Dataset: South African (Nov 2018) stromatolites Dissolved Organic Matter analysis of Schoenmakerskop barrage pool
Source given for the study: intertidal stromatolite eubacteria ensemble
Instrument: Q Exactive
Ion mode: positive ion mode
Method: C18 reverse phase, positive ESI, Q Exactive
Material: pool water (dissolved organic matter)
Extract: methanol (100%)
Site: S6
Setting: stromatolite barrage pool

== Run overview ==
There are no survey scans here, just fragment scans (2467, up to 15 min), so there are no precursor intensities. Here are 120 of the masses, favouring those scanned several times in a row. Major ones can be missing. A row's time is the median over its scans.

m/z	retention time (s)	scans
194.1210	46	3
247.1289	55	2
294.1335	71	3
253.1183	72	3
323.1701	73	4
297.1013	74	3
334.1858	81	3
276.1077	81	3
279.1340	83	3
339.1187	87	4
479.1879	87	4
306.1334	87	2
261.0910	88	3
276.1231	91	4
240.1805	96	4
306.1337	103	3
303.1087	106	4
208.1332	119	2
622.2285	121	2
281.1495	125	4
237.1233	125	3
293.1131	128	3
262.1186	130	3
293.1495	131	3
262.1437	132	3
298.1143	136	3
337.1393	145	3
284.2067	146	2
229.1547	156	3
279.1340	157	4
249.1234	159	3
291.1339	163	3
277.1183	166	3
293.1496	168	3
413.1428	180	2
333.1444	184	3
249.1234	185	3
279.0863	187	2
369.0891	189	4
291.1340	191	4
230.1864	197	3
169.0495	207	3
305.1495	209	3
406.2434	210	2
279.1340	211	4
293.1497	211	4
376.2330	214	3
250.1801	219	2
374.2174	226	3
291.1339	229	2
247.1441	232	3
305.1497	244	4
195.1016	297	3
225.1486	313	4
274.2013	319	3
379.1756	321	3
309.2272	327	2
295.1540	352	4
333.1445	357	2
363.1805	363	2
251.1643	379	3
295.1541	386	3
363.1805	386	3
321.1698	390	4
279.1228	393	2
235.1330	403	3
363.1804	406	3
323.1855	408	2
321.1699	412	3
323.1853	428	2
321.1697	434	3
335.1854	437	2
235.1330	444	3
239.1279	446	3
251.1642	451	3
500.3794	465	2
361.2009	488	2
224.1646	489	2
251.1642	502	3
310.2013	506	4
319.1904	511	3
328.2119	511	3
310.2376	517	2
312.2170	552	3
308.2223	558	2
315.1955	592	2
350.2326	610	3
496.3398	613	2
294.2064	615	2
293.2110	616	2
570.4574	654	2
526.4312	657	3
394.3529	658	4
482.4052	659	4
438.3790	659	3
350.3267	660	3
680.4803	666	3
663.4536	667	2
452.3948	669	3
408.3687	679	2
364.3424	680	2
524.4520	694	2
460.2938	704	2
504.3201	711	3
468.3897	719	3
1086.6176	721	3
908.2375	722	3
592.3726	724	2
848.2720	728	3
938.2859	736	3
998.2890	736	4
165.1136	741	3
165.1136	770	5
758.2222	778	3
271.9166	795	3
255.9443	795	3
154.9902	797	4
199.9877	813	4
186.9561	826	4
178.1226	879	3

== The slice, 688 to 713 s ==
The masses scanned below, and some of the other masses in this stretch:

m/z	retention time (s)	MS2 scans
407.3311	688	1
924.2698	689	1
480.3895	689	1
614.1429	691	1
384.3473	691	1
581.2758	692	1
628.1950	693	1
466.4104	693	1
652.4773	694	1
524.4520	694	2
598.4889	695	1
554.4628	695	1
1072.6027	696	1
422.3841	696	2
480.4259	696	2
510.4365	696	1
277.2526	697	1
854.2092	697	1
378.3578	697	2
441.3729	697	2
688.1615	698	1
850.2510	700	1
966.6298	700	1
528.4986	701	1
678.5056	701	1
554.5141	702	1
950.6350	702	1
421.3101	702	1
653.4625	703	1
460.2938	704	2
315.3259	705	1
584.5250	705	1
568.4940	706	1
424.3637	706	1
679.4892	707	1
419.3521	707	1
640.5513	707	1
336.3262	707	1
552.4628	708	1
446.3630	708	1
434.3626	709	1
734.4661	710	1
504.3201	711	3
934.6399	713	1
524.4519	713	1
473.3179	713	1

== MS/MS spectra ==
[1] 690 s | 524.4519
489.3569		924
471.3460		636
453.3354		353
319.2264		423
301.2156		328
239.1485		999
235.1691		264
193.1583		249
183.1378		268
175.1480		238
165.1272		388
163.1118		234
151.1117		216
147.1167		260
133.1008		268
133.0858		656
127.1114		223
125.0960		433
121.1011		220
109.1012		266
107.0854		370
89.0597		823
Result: Likely formula C28H58O7 ([M+NH4]+, ion C28H62NO7+). A better scan would help confirm this. (p = 0.90).
Peak formulas, by exact mass: 107.0854 C8H11+; 109.1012 C8H13+; 125.0960 C8H13O+; 127.1114 C8H15O+; 147.1167 C11H15+; 151.1117 C10H15O+; 163.1118 C11H15O+; 165.1272 C11H17O+; 175.1480 C13H19+; 183.1378 C11H19O2+; 193.1583 C13H21O+; 235.1691 C15H23O2+; 239.1485 C10H23O6+

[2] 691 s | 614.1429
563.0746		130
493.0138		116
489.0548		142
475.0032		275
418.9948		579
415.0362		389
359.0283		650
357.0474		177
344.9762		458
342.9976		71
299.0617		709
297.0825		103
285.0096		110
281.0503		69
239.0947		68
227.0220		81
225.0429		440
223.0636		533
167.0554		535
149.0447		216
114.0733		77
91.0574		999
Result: Reads as siloxane background ion. (p = 0.95)

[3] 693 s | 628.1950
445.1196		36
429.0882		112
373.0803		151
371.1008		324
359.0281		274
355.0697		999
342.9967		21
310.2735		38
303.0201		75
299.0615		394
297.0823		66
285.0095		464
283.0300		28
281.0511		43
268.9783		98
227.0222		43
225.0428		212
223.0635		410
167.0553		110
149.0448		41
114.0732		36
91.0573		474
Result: Reads as siloxane background ion. (p = 0.95)

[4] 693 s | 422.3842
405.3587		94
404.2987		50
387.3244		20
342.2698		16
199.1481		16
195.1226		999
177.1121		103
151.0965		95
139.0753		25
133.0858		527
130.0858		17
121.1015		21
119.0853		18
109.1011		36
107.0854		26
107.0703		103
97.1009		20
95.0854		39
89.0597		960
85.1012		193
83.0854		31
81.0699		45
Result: [M+NH4]+ of C23H48O5; a weak lead is 2-[2-[2-(2-pentadecoxyethoxy)ethoxy]ethoxy]ethanol, CCCCCCCCCCCCCCCOCCOCCOCCOCCO or something close to it. (p = 0.50). Class: Organooxygen compounds.
Peak formulas, by exact mass: 81.0699 C6H9+; 85.1012 C6H13+; 107.0703 C4H11O3+; 151.0965 C6H15O4+; 195.1226 C8H19O5+

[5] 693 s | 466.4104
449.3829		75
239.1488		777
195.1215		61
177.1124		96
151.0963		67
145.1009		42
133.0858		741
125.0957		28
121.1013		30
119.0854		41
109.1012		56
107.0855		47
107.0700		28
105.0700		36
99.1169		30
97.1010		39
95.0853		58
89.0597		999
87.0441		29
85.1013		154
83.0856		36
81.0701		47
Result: [M+NH4]+ of C25H52O6; a weak lead is CCCCCCCCCCCCCCCOCCOCCOCCOCCOCCO or something close to it. (p = 0.51).
Peak formulas, by exact mass: 81.0701 C6H9+; 85.1013 C6H13+; 95.0853 C7H11+; 107.0855 C8H11+; 109.1012 C8H13+; 119.0854 C9H11+; 145.1009 C11H13+; 151.0963 C6H15O4+; 239.1488 C10H23O6+; 449.3829 C25H53O6+ (NH3 lost)

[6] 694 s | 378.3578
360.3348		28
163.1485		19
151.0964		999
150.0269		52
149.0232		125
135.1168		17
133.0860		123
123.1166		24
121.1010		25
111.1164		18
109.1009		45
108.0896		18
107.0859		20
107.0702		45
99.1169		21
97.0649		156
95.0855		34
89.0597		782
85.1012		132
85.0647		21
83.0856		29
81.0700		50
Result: [M+NH4]+ of C21H44O4; a weak lead is 2-[2-(2-pentadecoxyethoxy)ethoxy]ethanol, CCCCCCCCCCCCCCCOCCOCCOCCO or something close to it. (p = 0.63).
Peak formulas, by exact mass: 81.0700 C6H9+; 85.1012 C6H13+; 97.0649 C6H9O+; 107.0702 C4H11O3+; 109.1009 C8H13+; 151.0964 C6H15O4+

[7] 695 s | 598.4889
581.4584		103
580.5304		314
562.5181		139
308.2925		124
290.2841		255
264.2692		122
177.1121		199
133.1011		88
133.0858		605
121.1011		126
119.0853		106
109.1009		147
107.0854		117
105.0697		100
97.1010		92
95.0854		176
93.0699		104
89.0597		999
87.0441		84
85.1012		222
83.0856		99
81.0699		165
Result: Tentative composition C31H68NO9+. (p = 0.57).
Peak formulas, by exact mass: 81.0699 C6H9+; 83.0856 C6H11+; 85.1012 C6H13+; 87.0441 C4H7O2+; 93.0699 C7H9+; 95.0854 C7H11+; 97.1010 C7H13+; 105.0697 C8H9+; 107.0854 C8H11+; 109.1009 C8H13+; 119.0853 C9H11+; 264.2692 C18H34N+; 290.2841 C20H36N+

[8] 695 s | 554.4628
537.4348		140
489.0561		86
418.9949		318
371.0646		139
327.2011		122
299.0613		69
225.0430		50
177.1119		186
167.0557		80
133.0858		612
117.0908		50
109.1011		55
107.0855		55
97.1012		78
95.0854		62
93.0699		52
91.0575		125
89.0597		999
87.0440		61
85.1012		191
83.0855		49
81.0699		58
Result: [M+NH4]+ of C29H60O8; a weak lead is CCCCCCCCCCCCCCCOCCOCCOCCOCCOCCOCCOCCO or something close to it. (p = 0.51).
Chance of each structure for C29H60O8 [M+NH4]+: CCCCCCCCCCCCCCCOCCOCCOCCOCCOCCOCCOCCO 0.42; not listed 0.58
Peak formulas, by exact mass: 81.0699 C6H9+; 83.0855 C6H11+; 85.1012 C6H13+; 87.0440 C4H7O2+; 93.0699 C7H9+; 95.0854 C7H11+; 97.1012 C7H13+; 107.0855 C8H11+; 109.1011 C8H13+; 117.0908 C6H13O2+; 167.0557 C5H11O6+; 327.2011 C14H31O8+; 537.4348 C29H61O8+ (NH3 lost)

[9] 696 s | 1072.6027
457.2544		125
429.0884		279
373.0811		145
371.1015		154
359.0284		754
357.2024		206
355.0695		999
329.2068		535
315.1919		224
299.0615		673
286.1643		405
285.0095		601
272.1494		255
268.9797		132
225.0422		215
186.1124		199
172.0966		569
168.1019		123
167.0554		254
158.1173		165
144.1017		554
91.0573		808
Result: Reads as siloxane background ion. (p = 0.95)

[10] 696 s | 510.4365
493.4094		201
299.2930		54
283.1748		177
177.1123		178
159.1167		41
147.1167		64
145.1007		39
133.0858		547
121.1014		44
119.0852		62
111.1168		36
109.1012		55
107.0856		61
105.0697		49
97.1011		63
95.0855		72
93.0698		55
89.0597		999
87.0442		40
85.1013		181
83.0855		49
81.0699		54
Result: [M+NH4]+ of C27H56O7; a weak lead is CCCCCCCCCCCCCCCOCCOCCOCCOCCOCCOCCO or something close to it. (p = 0.51). Class: Organooxygen compounds.
Peak formulas, by exact mass: 81.0699 C6H9+; 83.0855 C6H11+; 85.1013 C6H13+; 93.0698 C7H9+; 95.0855 C7H11+; 97.1011 C7H13+; 105.0697 C8H9+; 107.0856 C8H11+; 109.1012 C8H13+; 119.0852 C9H11+; 147.1167 C11H15+; 159.1167 C12H15+; 283.1748 C12H27O7+; 493.4094 C27H57O7+ (NH3 lost)

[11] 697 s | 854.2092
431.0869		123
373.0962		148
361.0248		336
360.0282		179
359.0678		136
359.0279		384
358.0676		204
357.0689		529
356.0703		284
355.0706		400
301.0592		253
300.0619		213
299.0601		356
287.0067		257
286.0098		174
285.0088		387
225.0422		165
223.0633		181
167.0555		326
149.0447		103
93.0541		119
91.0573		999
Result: Reads as siloxane background ion. A better scan would help confirm this. (p = 0.93)

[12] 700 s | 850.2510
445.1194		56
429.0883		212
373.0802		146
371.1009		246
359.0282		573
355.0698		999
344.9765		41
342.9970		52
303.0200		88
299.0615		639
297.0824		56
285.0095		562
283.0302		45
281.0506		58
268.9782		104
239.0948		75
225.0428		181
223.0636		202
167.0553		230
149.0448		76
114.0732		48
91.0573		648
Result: Reads as siloxane background ion. (p = 0.95)

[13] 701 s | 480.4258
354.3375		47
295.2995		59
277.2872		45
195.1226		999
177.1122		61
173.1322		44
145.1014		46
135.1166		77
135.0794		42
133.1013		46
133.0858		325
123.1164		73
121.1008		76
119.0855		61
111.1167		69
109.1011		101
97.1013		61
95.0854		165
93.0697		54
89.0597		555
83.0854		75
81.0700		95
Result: Tentative composition C26H58NO6+. This spectrum alone may not be enough to confirm it. (p = 0.77).
Peak formulas, by exact mass: 81.0700 C6H9+; 83.0854 C6H11+; 93.0697 C7H9+; 95.0854 C7H11+; 97.1013 C7H13+; 109.1011 C8H13+; 111.1167 C8H15+; 119.0855 C9H11+; 123.1164 C9H15+; 135.1166 C10H15+; 145.1014 C11H13+; 173.1322 C13H17+; 195.1226 C8H19O5+

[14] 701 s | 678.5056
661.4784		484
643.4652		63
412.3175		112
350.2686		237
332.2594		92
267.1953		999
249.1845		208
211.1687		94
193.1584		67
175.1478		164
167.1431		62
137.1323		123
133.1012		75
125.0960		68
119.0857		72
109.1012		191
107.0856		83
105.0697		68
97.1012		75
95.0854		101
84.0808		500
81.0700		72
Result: Formula candidates: C38H68N3O7+, score 0.78; C36H73NO8P+, score 0.16. Assuming C38H68N3O7+: assigned ions: 661.4784 C38H65N2O7+, 412.3175 C22H42N3O4+, 350.2686 C21H36NO3+, 267.1953 C16H27O3+, 249.1845 C16H25O2+, 211.1687 C13H23O2+, 193.1584 C13H21O+, 175.1478 C13H19+, 167.1431 C11H19O+, 137.1323 C10H17+, 125.0960 C8H13O+, 119.0857 C9H11+, 109.1012 C8H13+, 107.0856 C8H11+, 105.0697 C8H9+, 97.1012 C7H13+, 95.0854 C7H11+, 84.0808 C5H10N+, 81.0700 C6H9+. Losses from the precursor: NH3 to 661.4784.

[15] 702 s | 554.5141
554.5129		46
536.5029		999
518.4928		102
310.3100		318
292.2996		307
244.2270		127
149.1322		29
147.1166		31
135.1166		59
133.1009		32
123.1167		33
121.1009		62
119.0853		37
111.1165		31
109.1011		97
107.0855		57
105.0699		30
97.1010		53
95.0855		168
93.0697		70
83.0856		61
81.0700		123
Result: A weak lead: Cer 34:1;O3, C34H67NO4, [M+H]+. (p = 0.69).
Peak formulas, by exact mass: 81.0700 C6H9+; 83.0856 C6H11+; 93.0697 C7H9+; 95.0855 C7H11+; 97.1010 C7H13+; 107.0855 C8H11+; 109.1011 C8H13+; 135.1166 C10H15+; 244.2270 C14H30NO2+; 292.2996 C20H38N+; 310.3100 C20H40NO+; 518.4928 C34H64NO2+ (2 H2O lost); 536.5029 C34H66NO3+ (H2O lost); 554.5129 C34H68NO4+ (precursor)

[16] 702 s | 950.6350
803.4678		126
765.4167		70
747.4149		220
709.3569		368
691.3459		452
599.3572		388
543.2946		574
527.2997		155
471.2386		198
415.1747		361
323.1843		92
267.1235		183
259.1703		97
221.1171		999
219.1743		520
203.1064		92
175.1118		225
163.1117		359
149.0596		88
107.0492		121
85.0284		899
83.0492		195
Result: Fragments with one fitting formula: 163.1117 C11H15O+, 107.0492 C7H7O+, 85.0284 C4H5O2+, 83.0492 C5H7O+.

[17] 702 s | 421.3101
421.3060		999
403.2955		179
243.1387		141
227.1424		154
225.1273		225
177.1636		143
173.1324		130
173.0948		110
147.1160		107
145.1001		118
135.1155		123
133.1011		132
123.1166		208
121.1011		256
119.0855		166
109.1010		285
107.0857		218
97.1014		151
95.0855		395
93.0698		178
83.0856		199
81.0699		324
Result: Formula candidates: C29H41O2+, score 0.93. Assuming C29H41O2+: assigned product ions: 243.1387 C16H19O2+, 227.1424 C16H19O+, 225.1273 C16H17O+, 177.1636 C13H21+, 173.1324 C13H17+, 147.1160 C11H15+, 145.1001 C11H13+, 123.1166 C9H15+, 119.0855 C9H11+, 109.1010 C8H13+, 107.0857 C8H11+, 97.1014 C7H13+, 95.0855 C7H11+, 93.0698 C7H9+, 83.0856 C6H11+, 81.0699 C6H9+.

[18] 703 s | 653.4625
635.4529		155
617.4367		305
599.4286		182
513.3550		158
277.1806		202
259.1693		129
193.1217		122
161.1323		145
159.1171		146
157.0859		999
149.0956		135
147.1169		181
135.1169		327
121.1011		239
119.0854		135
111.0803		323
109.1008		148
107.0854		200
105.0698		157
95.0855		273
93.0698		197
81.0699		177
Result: Likely formula C37H64O9 ([M+H]+, ion C37H65O9+). (p = 0.76).
Chance of each structure for C37H64O9 [M+H]+: CCC1(O)OC(C2CC(C)C(C3(CC)CCC(C4(C)CCC5(CC(O)C(C)C(C(C)C(CO)C(C)C=O)O5)O4)O3)O2)C(C)CC1C 0.13; CCC1(O)OC(C2COC(C3(CC)CCC(C4(C)CCC5(CC(O)C(C)C(C(C)C(CO)C(C)C=O)O5)O4)O3)C2C)C(C)CC1C 0.05; not listed 0.82
Peak formulas, by exact mass: 81.0699 C6H9+; 93.0698 C7H9+; 95.0855 C7H11+; 105.0698 C8H9+; 107.0854 C8H11+; 109.1008 C8H13+; 111.0803 C7H11O+; 119.0854 C9H11+; 135.1169 C10H15+; 147.1169 C11H15+; 149.0956 C10H13O+; 157.0859 C8H13O3+; 159.1171 C12H15+; 161.1323 C12H17+; 193.1217 C12H17O2+; 259.1693 C17H23O2+; 277.1806 C17H25O3+; 599.4286 C37H59O6+ (3 H2O lost); 635.4529 C37H63O8+ (H2O lost)

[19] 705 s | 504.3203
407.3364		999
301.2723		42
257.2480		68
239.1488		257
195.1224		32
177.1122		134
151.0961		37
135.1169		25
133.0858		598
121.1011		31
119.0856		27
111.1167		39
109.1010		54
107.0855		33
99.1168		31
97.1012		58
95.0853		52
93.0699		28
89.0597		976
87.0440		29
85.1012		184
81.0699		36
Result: Likely C12-alkyl-5-ethoxy-sulfate, CCCCCCCCCCCCOCCOCCOCCOCCOCCOS(=O)(=O)O or a close isomer (C22H46O9S, [M+NH4]+). (p = 0.74).
Peak formulas, by exact mass: 85.1012 C6H13+; 89.0597 C4H9O2+; 95.0853 C7H11+; 97.1012 C7H13+; 109.1010 C8H13+; 177.1122 C8H17O4+; 239.1488 C10H23O6+; 257.2480 C16H33O2+; 407.3364 C22H47O6+ (H3NO3S lost)

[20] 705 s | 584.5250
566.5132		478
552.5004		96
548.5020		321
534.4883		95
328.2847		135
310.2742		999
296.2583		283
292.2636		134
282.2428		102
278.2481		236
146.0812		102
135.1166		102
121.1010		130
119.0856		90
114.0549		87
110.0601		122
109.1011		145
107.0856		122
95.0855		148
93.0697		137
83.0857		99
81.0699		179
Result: Likely the lipid Cer 35:1;O4 (C35H69NO5, [M+H]+). (p = 0.81).
Peak formulas, by exact mass: 81.0699 C6H9+; 83.0857 C6H11+; 93.0697 C7H9+; 95.0855 C7H11+; 107.0856 C8H11+; 109.1011 C8H13+; 110.0601 C6H8NO+; 114.0549 C5H8NO2+; 119.0856 C9H11+; 135.1166 C10H15+; 146.0812 C6H12NO3+; 278.2481 C18H32NO+; 282.2428 C17H32NO2+; 292.2636 C19H34NO+; 296.2583 C18H34NO2+; 310.2742 C19H36NO2+; 328.2847 C19H38NO3+; 534.4883 C34H64NO3+; 548.5020 C35H66NO3+ (2 H2O lost); 566.5132 C35H68NO4+ (H2O lost)

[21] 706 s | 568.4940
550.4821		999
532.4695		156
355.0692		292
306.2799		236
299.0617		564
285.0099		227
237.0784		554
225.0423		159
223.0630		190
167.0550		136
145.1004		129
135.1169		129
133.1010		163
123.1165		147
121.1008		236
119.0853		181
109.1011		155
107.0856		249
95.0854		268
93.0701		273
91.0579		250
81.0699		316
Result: Likely the lipid Cer 34:2;O4 (C34H65NO5, [M+H]+). (p = 0.76).
Peak formulas, by exact mass: 81.0699 C6H9+; 93.0701 C7H9+; 95.0854 C7H11+; 107.0856 C8H11+; 109.1011 C8H13+; 119.0853 C9H11+; 123.1165 C9H15+; 135.1169 C10H15+; 145.1004 C11H13+; 306.2799 C20H36NO+; 550.4821 C34H64NO4+ (H2O lost)

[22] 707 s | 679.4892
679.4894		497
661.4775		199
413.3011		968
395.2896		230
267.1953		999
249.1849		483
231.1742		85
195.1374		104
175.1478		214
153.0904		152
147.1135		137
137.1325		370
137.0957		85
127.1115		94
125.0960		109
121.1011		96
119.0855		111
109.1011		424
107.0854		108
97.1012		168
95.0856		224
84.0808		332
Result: Tentative composition C38H67N2O8+. (p = 0.60).
Peak formulas, by exact mass: 84.0808 C5H10N+; 95.0856 C7H11+; 97.1012 C7H13+; 107.0854 C8H11+; 109.1011 C8H13+; 119.0855 C9H11+; 125.0960 C8H13O+; 127.1115 C8H15O+; 137.0957 C9H13O+; 137.1325 C10H17+; 147.1135 C6H15N2O2+; 153.0904 C9H13O2+; 175.1478 C13H19+; 195.1374 C12H19O2+; 231.1742 C16H23O+; 249.1849 C16H25O2+; 267.1953 C16H27O3+; 395.2896 C22H39N2O4+; 413.3011 C22H41N2O5+; 661.4775 C38H65N2O7+ (H2O lost); 679.4894 C38H67N2O8+ (precursor)

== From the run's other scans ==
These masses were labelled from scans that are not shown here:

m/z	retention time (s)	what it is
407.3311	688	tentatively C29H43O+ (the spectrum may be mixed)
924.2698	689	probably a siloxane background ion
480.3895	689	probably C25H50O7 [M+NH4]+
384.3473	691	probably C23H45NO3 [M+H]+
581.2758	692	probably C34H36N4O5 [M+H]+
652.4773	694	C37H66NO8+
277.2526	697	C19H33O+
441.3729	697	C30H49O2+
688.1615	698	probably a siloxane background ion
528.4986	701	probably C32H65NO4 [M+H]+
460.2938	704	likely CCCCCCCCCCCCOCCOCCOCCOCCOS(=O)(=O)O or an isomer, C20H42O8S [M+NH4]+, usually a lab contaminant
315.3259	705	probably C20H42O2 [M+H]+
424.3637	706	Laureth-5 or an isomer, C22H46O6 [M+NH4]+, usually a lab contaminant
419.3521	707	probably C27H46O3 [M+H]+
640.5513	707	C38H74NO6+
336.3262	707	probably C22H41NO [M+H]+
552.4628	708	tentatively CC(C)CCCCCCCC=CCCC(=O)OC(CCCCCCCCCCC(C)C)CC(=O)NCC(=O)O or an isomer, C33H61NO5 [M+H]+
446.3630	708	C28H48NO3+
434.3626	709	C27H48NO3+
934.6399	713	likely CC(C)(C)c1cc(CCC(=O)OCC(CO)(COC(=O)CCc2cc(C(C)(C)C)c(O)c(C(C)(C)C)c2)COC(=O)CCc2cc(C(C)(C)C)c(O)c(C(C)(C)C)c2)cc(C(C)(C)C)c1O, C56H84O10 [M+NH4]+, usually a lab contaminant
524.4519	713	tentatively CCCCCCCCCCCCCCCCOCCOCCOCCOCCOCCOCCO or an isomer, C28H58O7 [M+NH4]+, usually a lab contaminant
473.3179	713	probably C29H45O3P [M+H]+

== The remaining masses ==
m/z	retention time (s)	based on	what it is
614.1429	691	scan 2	probably a siloxane background ion
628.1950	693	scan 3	probably a siloxane background ion
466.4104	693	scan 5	tentatively CCCCCCCCCCCCCCCOCCOCCOCCOCCOCCO or an isomer, C25H52O6 [M+NH4]+, usually a lab contaminant
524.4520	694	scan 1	probably C28H58O7 [M+NH4]+
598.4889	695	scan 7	tentatively C31H68NO9+, in a PEG-type series, so probably a contaminant
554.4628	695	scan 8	tentatively CCCCCCCCCCCCCCCOCCOCCOCCOCCOCCOCCOCCO or an isomer, C29H60O8 [M+NH4]+, usually a lab contaminant
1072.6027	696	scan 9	probably a siloxane background ion
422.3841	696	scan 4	tentatively 2-[2-[2-(2-pentadecoxyethoxy)ethoxy]ethoxy]ethanol or an isomer, C23H48O5 [M+NH4]+, usually a lab contaminant
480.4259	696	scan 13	tentatively C26H58NO6+
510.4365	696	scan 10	tentatively CCCCCCCCCCCCCCCOCCOCCOCCOCCOCCOCCO or an isomer, C27H56O7 [M+NH4]+, usually a lab contaminant
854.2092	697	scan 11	probably a siloxane background ion
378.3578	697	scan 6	tentatively 2-[2-(2-pentadecoxyethoxy)ethoxy]ethanol or an isomer, C21H44O4 [M+NH4]+, usually a lab contaminant
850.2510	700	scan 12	probably a siloxane background ion
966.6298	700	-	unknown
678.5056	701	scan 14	unknown
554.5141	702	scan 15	tentatively Cer 34:1;O3, C34H67NO4 [M+H]+
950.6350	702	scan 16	unknown
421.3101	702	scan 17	unknown
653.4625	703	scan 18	probably C37H64O9 [M+H]+
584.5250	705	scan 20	likely Cer 35:1;O4, C35H69NO5 [M+H]+
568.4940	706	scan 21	likely Cer 34:2;O4, C34H65NO5 [M+H]+
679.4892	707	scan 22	tentatively C38H67N2O8+
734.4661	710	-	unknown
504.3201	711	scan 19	likely C12-alkyl-5-ethoxy-sulfate or an isomer, C22H46O9S [M+NH4]+, usually a lab contaminant